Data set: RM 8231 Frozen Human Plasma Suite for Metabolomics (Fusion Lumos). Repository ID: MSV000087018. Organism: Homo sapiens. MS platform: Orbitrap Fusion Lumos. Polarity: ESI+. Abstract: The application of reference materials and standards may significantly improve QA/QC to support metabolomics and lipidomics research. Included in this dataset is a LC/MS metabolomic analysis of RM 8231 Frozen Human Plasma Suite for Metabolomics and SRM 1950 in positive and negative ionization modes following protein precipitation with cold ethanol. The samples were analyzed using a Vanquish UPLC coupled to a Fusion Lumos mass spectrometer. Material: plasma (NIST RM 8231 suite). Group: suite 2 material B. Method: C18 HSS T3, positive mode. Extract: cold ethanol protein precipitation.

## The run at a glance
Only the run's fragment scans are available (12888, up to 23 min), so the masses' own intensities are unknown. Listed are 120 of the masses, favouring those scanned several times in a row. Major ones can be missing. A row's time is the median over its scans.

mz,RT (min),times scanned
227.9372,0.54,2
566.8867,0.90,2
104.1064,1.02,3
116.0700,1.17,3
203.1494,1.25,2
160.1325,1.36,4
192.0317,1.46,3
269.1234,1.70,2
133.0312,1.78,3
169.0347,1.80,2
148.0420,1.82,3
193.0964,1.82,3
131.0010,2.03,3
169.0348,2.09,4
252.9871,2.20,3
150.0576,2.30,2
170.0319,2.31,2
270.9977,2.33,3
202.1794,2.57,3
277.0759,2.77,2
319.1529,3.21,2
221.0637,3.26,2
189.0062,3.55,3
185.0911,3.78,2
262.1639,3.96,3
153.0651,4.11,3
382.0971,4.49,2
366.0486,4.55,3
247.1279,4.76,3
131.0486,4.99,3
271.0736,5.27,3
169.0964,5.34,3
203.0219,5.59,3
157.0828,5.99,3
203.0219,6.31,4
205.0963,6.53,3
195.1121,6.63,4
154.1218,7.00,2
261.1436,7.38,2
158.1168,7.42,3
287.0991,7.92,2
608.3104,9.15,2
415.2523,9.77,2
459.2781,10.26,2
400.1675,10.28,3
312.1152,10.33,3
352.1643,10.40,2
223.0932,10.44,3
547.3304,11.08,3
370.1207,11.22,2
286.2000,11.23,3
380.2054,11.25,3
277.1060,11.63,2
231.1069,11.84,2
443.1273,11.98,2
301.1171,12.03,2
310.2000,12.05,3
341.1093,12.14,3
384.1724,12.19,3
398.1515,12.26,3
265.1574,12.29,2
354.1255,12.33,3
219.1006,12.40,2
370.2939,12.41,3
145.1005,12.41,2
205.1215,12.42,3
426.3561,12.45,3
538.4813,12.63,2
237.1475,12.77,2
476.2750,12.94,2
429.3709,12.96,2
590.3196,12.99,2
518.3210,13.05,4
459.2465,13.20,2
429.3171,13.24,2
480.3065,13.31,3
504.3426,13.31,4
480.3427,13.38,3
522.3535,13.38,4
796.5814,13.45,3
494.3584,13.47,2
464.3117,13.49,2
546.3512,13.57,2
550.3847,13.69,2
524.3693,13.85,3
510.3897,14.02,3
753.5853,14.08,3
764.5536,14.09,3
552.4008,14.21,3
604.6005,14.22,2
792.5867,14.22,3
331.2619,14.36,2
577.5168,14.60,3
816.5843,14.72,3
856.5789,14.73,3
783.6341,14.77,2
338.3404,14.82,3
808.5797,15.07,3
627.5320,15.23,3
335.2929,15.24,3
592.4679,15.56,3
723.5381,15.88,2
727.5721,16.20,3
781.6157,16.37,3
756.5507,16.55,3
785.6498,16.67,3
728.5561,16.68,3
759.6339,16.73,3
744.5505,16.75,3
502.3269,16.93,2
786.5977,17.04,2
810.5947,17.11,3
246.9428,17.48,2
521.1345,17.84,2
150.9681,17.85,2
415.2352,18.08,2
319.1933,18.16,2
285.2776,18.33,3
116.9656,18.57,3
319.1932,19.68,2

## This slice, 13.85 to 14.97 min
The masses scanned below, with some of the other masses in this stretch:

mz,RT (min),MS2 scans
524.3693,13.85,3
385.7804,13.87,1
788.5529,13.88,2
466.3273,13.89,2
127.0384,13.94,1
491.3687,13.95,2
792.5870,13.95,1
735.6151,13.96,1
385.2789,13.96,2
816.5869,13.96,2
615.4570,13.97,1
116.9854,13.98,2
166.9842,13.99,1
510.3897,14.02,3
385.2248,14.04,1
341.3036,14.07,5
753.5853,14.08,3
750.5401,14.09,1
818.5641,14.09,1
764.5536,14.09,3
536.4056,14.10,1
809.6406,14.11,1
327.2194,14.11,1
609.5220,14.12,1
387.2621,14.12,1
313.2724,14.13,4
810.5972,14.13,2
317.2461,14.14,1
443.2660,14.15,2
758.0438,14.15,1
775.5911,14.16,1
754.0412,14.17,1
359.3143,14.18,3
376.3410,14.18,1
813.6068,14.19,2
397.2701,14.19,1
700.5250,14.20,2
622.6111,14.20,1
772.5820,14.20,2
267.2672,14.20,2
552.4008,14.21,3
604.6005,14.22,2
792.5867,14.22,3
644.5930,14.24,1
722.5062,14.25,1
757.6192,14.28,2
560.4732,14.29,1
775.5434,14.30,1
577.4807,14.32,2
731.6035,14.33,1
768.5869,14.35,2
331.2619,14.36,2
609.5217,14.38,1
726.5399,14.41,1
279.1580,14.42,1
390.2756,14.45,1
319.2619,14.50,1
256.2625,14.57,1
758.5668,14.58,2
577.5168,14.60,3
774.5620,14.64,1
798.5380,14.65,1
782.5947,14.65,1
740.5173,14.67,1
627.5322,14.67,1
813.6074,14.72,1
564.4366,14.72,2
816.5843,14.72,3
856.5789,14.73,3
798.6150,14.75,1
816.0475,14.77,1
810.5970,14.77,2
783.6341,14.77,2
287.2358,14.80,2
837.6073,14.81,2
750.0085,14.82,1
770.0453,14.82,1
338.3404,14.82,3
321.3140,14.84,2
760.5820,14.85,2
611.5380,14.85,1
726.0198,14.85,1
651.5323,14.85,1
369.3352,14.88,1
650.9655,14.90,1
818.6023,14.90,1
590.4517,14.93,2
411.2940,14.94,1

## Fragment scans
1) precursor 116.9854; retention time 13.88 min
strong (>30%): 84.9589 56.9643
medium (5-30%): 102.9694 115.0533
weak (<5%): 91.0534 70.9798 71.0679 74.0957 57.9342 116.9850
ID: Likely inorganic or metal-containing ion. (p = 0.80)

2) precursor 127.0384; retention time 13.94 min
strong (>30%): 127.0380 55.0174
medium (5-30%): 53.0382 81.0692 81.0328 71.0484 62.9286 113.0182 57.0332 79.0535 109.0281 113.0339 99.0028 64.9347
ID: Composition C6H7O3+; not identified further.

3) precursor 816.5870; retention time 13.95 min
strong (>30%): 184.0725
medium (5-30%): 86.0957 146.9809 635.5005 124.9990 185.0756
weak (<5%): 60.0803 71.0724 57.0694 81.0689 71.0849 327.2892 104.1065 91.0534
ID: Best ion formula, uncertain: C46H84NNaO7P+. (p = 0.57). Class: Glycerophospholipids.
Peaks: m/z 86.0957 C5H12N+; m/z 146.9809 C2H5NaO4P+

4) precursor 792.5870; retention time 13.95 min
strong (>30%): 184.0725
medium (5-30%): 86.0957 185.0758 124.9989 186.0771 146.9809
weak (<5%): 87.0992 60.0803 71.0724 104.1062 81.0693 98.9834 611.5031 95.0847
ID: Likely the lipid PC O-38:6 (C46H82NO7P, [M+H]+). (p = 0.88).
Peaks: m/z 86.0957 C5H12N+; m/z 124.9989 C2H6O4P+; m/z 184.0725 C5H15NO4P+

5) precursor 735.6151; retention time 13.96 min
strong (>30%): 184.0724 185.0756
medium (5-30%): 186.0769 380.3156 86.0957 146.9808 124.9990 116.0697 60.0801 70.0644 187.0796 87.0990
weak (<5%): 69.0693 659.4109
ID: Low-mass fragments fit 116.0697 C5H10NO2+, 86.0957 C5H12N+, 70.0644 C4H8N+, 60.0801 C3H10N+.

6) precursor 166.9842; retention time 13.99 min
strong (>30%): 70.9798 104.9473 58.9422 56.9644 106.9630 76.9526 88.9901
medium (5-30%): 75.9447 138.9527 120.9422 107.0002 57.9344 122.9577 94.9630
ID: Likely inorganic or metal-containing ion. (p = 0.80)

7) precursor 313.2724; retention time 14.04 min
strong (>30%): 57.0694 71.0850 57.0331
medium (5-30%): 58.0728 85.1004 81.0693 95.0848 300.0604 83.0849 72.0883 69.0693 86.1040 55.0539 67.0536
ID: Tentatively the lipid MG 16:0 (C19H38O4, [M+H-H2O]+). (p = 0.50).
Peaks: m/z 55.0539 C4H7+; m/z 57.0331 C3H5O+; m/z 57.0694 C4H9+; m/z 67.0536 C5H7+; m/z 69.0693 C5H9+; m/z 71.0850 C5H11+; m/z 81.0693 C6H9+; m/z 83.0849 C6H11+; m/z 85.1004 C6H13+; m/z 95.0848 C7H11+

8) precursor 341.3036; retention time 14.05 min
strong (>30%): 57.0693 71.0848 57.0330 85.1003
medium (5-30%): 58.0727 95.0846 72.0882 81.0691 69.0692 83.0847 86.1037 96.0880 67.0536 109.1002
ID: Likely the lipid MG 18:0 (C21H42O4, [M+H-H2O]+). (p = 0.79).
Peaks: m/z 57.0330 C3H5O+; m/z 57.0693 C4H9+; m/z 67.0536 C5H7+; m/z 69.0692 C5H9+; m/z 71.0848 C5H11+; m/z 81.0691 C6H9+; m/z 83.0847 C6H11+; m/z 85.1003 C6H13+; m/z 95.0846 C7H11+; m/z 109.1002 C8H13+

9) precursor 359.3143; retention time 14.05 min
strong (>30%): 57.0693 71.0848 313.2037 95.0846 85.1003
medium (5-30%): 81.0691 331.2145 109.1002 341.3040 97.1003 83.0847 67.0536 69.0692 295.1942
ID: Likely the lipid MG 18:0 (C21H42O4, [M+H]+). (p = 0.84).
Peaks: m/z 57.0693 C4H9+; m/z 67.0536 C5H7+; m/z 69.0692 C5H9+; m/z 71.0848 C5H11+; m/z 81.0691 C6H9+; m/z 83.0847 C6H11+; m/z 85.1003 C6H13+; m/z 95.0846 C7H11+; m/z 97.1003 C7H13+; m/z 109.1002 C8H13+

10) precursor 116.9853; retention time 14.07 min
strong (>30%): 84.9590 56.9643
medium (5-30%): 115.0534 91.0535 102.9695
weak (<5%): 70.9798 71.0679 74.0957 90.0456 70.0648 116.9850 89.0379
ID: Likely inorganic or metal-containing ion. (p = 0.80)

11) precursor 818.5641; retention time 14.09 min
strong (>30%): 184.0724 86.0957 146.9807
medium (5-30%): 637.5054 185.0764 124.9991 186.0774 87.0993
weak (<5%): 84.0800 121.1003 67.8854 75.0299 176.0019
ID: Likely formula C47H80NO8P ([M+H]+, ion C47H81NO8P+). (p = 0.88). Class: Glycerophospholipids.
Peaks: m/z 86.0957 C5H12N+; m/z 124.9991 C2H6O4P+; m/z 184.0724 C5H15NO4P+

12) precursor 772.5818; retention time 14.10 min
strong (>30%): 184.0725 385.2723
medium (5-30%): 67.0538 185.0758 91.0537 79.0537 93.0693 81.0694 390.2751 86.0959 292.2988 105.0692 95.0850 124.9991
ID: Best ion formula, uncertain: C43H83NO8P+.
Peaks: m/z 67.0538 C5H7+; m/z 79.0537 C6H7+; m/z 81.0694 C6H9+; m/z 86.0959 C5H12N+; m/z 91.0537 C7H7+; m/z 93.0693 C7H9+; m/z 95.0850 C7H11+; m/z 105.0692 C8H9+; m/z 124.9991 C2H6O4P+; m/z 184.0725 C5H15NO4P+

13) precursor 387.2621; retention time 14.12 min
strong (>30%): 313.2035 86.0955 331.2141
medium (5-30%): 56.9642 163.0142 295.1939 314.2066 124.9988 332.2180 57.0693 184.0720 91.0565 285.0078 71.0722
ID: Likely metal adduct ion. (p = 0.53)

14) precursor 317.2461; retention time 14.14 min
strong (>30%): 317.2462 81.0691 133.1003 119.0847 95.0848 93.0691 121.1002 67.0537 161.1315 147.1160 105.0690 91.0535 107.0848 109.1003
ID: Tentatively the lipid FA 20:5 methyl ester (C21H32O2, [M+H]+). (p = 0.58).
Peaks: m/z 67.0537 C5H7+; m/z 81.0691 C6H9+; m/z 91.0535 C7H7+; m/z 93.0691 C7H9+; m/z 95.0848 C7H11+; m/z 105.0690 C8H9+; m/z 107.0848 C8H11+; m/z 109.1003 C8H13+; m/z 119.0847 C9H11+; m/z 121.1002 C9H13+; m/z 133.1003 C10H13+; m/z 147.1160 C11H15+; m/z 161.1315 C12H17+; m/z 317.2462 C21H33O2+ (precursor)

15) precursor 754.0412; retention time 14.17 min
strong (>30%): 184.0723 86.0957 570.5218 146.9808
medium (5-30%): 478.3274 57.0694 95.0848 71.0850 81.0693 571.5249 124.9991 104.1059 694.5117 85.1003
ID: Low-mass fragments fit 104.1059 C5H14NO+, 95.0848 C7H11+, 86.0957 C5H12N+, 85.1003 C6H13+, 81.0693 C6H9+, 71.0850 C5H11+, 57.0694 C4H9+.

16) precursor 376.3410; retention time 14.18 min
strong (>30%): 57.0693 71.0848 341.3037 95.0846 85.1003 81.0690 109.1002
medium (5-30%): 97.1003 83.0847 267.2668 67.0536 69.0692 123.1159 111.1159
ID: Tentatively the lipid MG 18:0 (C21H42O4, [M+NH4]+). (p = 0.52).
Peaks: m/z 57.0693 C4H9+; m/z 67.0536 C5H7+; m/z 69.0692 C5H9+; m/z 71.0848 C5H11+; m/z 81.0690 C6H9+; m/z 83.0847 C6H11+; m/z 85.1003 C6H13+; m/z 95.0846 C7H11+; m/z 97.1003 C7H13+; m/z 109.1002 C8H13+; m/z 111.1159 C8H15+; m/z 123.1159 C9H15+; m/z 267.2668 C18H35O+

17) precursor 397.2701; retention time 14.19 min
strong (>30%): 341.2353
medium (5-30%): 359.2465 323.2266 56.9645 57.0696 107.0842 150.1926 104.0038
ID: Appears at about the same time as scan 16, and the two masses fit one molecule, C21H42O4, as [M+NH4]+ there and [M+K]+ here. That would make the ion C21H42KO4+.

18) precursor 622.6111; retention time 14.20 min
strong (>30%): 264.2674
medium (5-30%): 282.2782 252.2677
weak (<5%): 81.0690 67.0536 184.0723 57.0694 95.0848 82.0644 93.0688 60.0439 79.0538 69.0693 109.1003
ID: ceramide; Cer 18:1;O2/22:0; C40H79NO3; [M+H]+. Double-bond positions are not determined.
Peaks: m/z 81.0690 C6H9+; m/z 264.2674 C18H34N+

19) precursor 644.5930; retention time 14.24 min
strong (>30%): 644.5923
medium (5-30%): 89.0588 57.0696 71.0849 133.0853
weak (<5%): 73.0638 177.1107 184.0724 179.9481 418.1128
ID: Comes out with scan 18, and the two masses fit one molecule, C40H79NO3, as [M+H]+ there and [M+Na]+ here. Likely the lipid Cer 40:1;O2 (C40H79NO3, [M+Na]+). This ion alone may not settle the call. (p = 0.89).
Peaks: m/z 57.0696 C4H9+; m/z 71.0849 C5H11+; m/z 73.0638 C4H9O+; m/z 644.5923 C40H79NNaO3+ (precursor)

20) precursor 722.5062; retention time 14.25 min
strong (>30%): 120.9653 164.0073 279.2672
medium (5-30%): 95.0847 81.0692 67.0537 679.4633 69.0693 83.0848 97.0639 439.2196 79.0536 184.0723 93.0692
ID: Composition C39H74NNaO7P+; not identified further. (p = 0.92). Class: Glycerophospholipids.
Peaks: m/z 67.0537 C5H7+; m/z 69.0693 C5H9+; m/z 79.0536 C6H7+; m/z 81.0692 C6H9+; m/z 83.0848 C6H11+; m/z 93.0692 C7H9+; m/z 95.0847 C7H11+; m/z 97.0639 C6H9O+; m/z 164.0073 C2H8NNaO4P+; m/z 439.2196 C21H37NaO6P+; m/z 679.4633 C37H69NaO7P+ (loss of C2H5N)

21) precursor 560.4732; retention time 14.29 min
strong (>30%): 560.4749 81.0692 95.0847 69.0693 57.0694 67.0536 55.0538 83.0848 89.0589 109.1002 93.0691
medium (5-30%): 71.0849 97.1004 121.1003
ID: Low-mass fragments fit 121.1003 C9H13+, 109.1002 C8H13+, 97.1004 C7H13+, 95.0847 C7H11+, 93.0691 C7H9+, 89.0589 C4H9O2+, 83.0848 C6H11+, 81.0692 C6H9+, 71.0849 C5H11+, 69.0693 C5H9+, 67.0536 C5H7+, 57.0694 C4H9+, 55.0538 C4H7+. Often a marker: 89.0589 (polyethylene glycol unit); isomers are possible.

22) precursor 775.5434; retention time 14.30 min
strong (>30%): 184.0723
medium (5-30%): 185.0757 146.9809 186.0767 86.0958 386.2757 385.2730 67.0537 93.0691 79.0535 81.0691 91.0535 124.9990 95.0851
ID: Likely formula C45H76NO7P ([M+H]+, ion C45H77NO7P+). (p = 0.83) Class: Glycerophospholipids. The selected precursor is its M+1 isotope peak.

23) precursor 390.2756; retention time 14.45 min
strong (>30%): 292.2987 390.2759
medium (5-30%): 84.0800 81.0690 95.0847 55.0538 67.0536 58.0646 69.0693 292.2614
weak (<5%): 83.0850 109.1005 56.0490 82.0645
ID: Composition C20H41NO4P+; not identified further.

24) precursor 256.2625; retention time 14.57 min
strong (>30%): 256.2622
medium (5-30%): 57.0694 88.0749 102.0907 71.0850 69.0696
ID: [M+H]+ of C16H33NO; probably 4-Dodecylmorpholine, CCCCCCCCCCCCN1CCOCC1 or a near isomer. (p = 0.77). Class: Organonitrogen compounds.
Peaks: m/z 57.0694 C4H9+; m/z 69.0696 C5H9+; m/z 71.0850 C5H11+; m/z 88.0749 C4H10NO+; m/z 102.0907 C5H12NO+; m/z 256.2622 C16H34NO+ (precursor)

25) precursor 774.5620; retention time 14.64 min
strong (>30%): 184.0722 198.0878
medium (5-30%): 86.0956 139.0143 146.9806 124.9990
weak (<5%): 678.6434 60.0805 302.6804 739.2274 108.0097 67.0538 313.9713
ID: Likely formula C42H80NO9P ([M+H]+, ion C42H81NO9P+). (p = 0.76). Class: Glycerophospholipids.
Peaks: m/z 86.0956 C5H12N+; m/z 124.9990 C2H6O4P+; m/z 139.0143 C3H8O4P+; m/z 184.0722 C5H15NO4P+; m/z 198.0878 C6H17NO4P+

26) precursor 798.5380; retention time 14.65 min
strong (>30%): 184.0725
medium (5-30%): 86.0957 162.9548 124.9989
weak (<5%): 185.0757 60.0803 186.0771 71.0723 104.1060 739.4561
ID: Tentatively the lipid PC 34:1 (C42H82NO8P, [M+K]+). This ion alone may not settle the call. (p = 0.55).
Peaks: m/z 86.0957 C5H12N+; m/z 162.9548 C2H5KO4P+

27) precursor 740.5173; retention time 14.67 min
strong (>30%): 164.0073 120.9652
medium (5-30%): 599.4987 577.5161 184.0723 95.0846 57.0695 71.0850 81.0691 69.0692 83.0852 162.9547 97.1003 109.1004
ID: Best ion formula, uncertain: C39H76NNaO8P+. (p = 0.88). Class: Glycerophospholipids.
Peaks: m/z 57.0695 C4H9+; m/z 69.0692 C5H9+; m/z 71.0850 C5H11+; m/z 81.0691 C6H9+; m/z 83.0852 C6H11+; m/z 95.0846 C7H11+; m/z 97.1003 C7H13+; m/z 109.1004 C8H13+; m/z 164.0073 C2H8NNaO4P+; m/z 577.5161 C37H69O4+

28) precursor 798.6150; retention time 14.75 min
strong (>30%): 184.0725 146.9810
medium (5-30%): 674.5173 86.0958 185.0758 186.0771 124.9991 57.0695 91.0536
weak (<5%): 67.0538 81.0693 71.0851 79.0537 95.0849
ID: Low-mass fragments fit 91.0536 C7H7+, 86.0958 C5H12N+, 57.0695 C4H9+.

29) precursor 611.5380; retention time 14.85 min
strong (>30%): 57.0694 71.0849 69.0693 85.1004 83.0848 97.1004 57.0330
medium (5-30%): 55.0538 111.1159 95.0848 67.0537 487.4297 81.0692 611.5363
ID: Best ion formula, uncertain: C41H71O3+. This ion alone may not settle the call. (p = 0.52).
Peaks: m/z 55.0538 C4H7+; m/z 57.0330 C3H5O+; m/z 57.0694 C4H9+; m/z 67.0537 C5H7+; m/z 69.0693 C5H9+; m/z 71.0849 C5H11+; m/z 81.0692 C6H9+; m/z 83.0848 C6H11+; m/z 85.1004 C6H13+; m/z 95.0848 C7H11+; m/z 97.1004 C7H13+; m/z 111.1159 C8H15+; m/z 611.5363 C41H71O3+ (precursor)

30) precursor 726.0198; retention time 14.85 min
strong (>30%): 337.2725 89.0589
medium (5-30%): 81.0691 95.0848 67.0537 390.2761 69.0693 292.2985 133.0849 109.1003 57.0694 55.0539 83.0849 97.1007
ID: Low-mass fragments fit 133.0849 C6H13O3+, 109.1003 C8H13+, 97.1007 C7H13+, 95.0848 C7H11+, 89.0589 C4H9O2+, 83.0849 C6H11+, 81.0691 C6H9+, 69.0693 C5H9+, 67.0537 C5H7+, 57.0694 C4H9+, 55.0539 C4H7+. Often a marker: 133.0849 (polyethylene glycol unit), 89.0589 (polyethylene glycol unit); isomers are possible.

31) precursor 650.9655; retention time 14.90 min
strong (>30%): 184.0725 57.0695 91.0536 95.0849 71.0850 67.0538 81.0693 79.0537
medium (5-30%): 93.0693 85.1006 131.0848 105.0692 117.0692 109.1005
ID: Low-mass fragments fit 131.0848 C10H11+, 117.0692 C9H9+, 109.1005 C8H13+, 105.0692 C8H9+, 95.0849 C7H11+, 93.0693 C7H9+, 91.0536 C7H7+, 85.1006 C6H13+, 81.0693 C6H9+, 79.0537 C6H7+, 71.0850 C5H11+, 67.0538 C5H7+, 57.0695 C4H9+. Often a marker: 91.0536 (benzyl or tropylium); isomers are possible.

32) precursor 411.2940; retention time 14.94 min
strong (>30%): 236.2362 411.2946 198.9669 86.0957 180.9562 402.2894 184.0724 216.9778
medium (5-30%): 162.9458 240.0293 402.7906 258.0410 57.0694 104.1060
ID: Low-mass fragments fit 104.1060 C5H14NO+, 86.0957 C5H12N+, 57.0694 C4H9+. Often a marker: 104.1060 (choline); isomers are possible.

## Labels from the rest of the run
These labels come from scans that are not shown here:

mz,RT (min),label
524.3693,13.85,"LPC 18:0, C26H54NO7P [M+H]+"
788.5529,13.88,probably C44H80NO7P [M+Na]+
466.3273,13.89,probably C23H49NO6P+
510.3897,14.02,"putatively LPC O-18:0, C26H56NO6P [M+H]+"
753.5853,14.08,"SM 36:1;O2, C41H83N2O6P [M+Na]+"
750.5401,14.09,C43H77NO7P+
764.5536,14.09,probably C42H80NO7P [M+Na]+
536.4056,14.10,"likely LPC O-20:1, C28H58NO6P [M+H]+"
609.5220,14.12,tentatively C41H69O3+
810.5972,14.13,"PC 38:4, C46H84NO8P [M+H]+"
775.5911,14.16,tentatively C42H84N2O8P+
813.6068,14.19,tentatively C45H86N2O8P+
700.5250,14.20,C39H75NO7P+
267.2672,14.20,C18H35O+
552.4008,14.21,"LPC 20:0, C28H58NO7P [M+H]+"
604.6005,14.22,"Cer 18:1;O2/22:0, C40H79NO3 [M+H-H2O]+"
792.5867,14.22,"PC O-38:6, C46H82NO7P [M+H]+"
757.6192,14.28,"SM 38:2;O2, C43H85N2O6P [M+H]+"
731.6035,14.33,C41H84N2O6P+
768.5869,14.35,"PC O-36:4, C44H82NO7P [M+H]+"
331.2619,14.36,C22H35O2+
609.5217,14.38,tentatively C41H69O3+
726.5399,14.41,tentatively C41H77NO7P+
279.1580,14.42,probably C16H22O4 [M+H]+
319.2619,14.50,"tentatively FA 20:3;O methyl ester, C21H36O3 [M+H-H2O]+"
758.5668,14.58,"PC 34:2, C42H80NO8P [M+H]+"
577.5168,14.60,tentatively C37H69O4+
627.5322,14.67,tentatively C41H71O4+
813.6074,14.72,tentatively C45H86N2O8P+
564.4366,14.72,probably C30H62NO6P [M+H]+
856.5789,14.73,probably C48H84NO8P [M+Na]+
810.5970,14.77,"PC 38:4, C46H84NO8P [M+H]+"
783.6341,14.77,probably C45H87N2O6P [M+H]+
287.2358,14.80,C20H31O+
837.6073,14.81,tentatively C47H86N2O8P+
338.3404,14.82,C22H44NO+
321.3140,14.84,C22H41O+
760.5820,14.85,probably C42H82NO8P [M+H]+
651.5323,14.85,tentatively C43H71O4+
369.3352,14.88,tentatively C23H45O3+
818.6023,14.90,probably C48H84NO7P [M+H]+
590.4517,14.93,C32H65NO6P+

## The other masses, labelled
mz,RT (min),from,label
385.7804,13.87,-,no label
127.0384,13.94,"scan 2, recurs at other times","probably C6H7O3+ (perhaps background, or a peak's tail)"
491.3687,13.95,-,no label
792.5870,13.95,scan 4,"likely PC O-38:6, C46H82NO7P [M+H]+"
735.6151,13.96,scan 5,no label
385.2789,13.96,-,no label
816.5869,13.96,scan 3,tentatively C46H84NNaO7P+
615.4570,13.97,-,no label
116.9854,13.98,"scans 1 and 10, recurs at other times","probably an inorganic or metal-containing ion (perhaps background, or a peak's tail)"
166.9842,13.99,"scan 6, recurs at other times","probably an inorganic or metal-containing ion (perhaps background, or a peak's tail)"
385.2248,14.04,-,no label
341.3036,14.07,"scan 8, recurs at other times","likely MG 18:0, C21H42O4 [M+H-H2O]+ (perhaps background, or a peak's tail)"
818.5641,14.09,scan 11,probably C47H80NO8P [M+H]+
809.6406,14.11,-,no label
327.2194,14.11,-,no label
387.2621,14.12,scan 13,probably a metal adduct ion
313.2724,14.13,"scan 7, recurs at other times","tentatively MG 16:0, C19H38O4 [M+H-H2O]+ (perhaps background, or a peak's tail)"
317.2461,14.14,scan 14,"tentatively FA 20:5 methyl ester, C21H32O2 [M+H]+"
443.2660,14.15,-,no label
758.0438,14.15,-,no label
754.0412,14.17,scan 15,no label
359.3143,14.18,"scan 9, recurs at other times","likely MG 18:0, C21H42O4 [M+H]+ (perhaps background, or a peak's tail)"
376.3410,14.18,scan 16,"tentatively MG 18:0, C21H42O4 [M+NH4]+"
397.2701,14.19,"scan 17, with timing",probably [M+K]+ of the molecule that gives 376.3410 (tentatively MG 18:0)
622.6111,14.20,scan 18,"Cer 18:1;O2/22:0, C40H79NO3 [M+H]+"
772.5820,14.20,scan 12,tentatively C43H83NO8P+
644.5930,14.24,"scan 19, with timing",probably [M+Na]+ of the molecule that gives 622.6111 (Cer 18:1;O2/22:0)
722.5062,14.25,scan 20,C39H74NNaO7P+
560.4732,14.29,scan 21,no label
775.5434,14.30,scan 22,perhaps an isotope peak of C45H77NO7P+
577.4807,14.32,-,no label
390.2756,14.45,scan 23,probably C20H41NO4P+
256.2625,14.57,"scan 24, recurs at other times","likely 4-Dodecylmorpholine or an isomer, C16H33NO [M+H]+, usually a lab contaminant (perhaps background, or a peak's tail)"
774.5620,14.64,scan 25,probably C42H80NO9P [M+H]+
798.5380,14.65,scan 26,"tentatively PC 34:1, C42H82NO8P [M+K]+"
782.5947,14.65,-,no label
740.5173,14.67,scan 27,tentatively C39H76NNaO8P+
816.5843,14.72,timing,probably [M+H-H2O]+ of the molecule that gives 856.5789 (C48H84NO8P)
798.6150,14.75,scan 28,no label
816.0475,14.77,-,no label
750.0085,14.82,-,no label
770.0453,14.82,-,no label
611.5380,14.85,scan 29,tentatively C41H71O3+
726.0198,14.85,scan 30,no label
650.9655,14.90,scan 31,no label
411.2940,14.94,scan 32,no label

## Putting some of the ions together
- At 14.18 min, 2 masses probably come from one molecule, tentatively MG 18:0 (C21H42O4): 376.3410 [M+NH4]+ and 397.2701 [M+K]+.
- At 14.20 min, 2 masses probably come from one molecule, Cer 18:1;O2/22:0 (C40H79NO3): 622.6111 [M+H]+ and 644.5930 [M+Na]+.
- At 14.73 min, 2 masses probably come from one molecule, C48H84NO8P: 856.5789 [M+Na]+ and 816.5843 [M+H-H2O]+.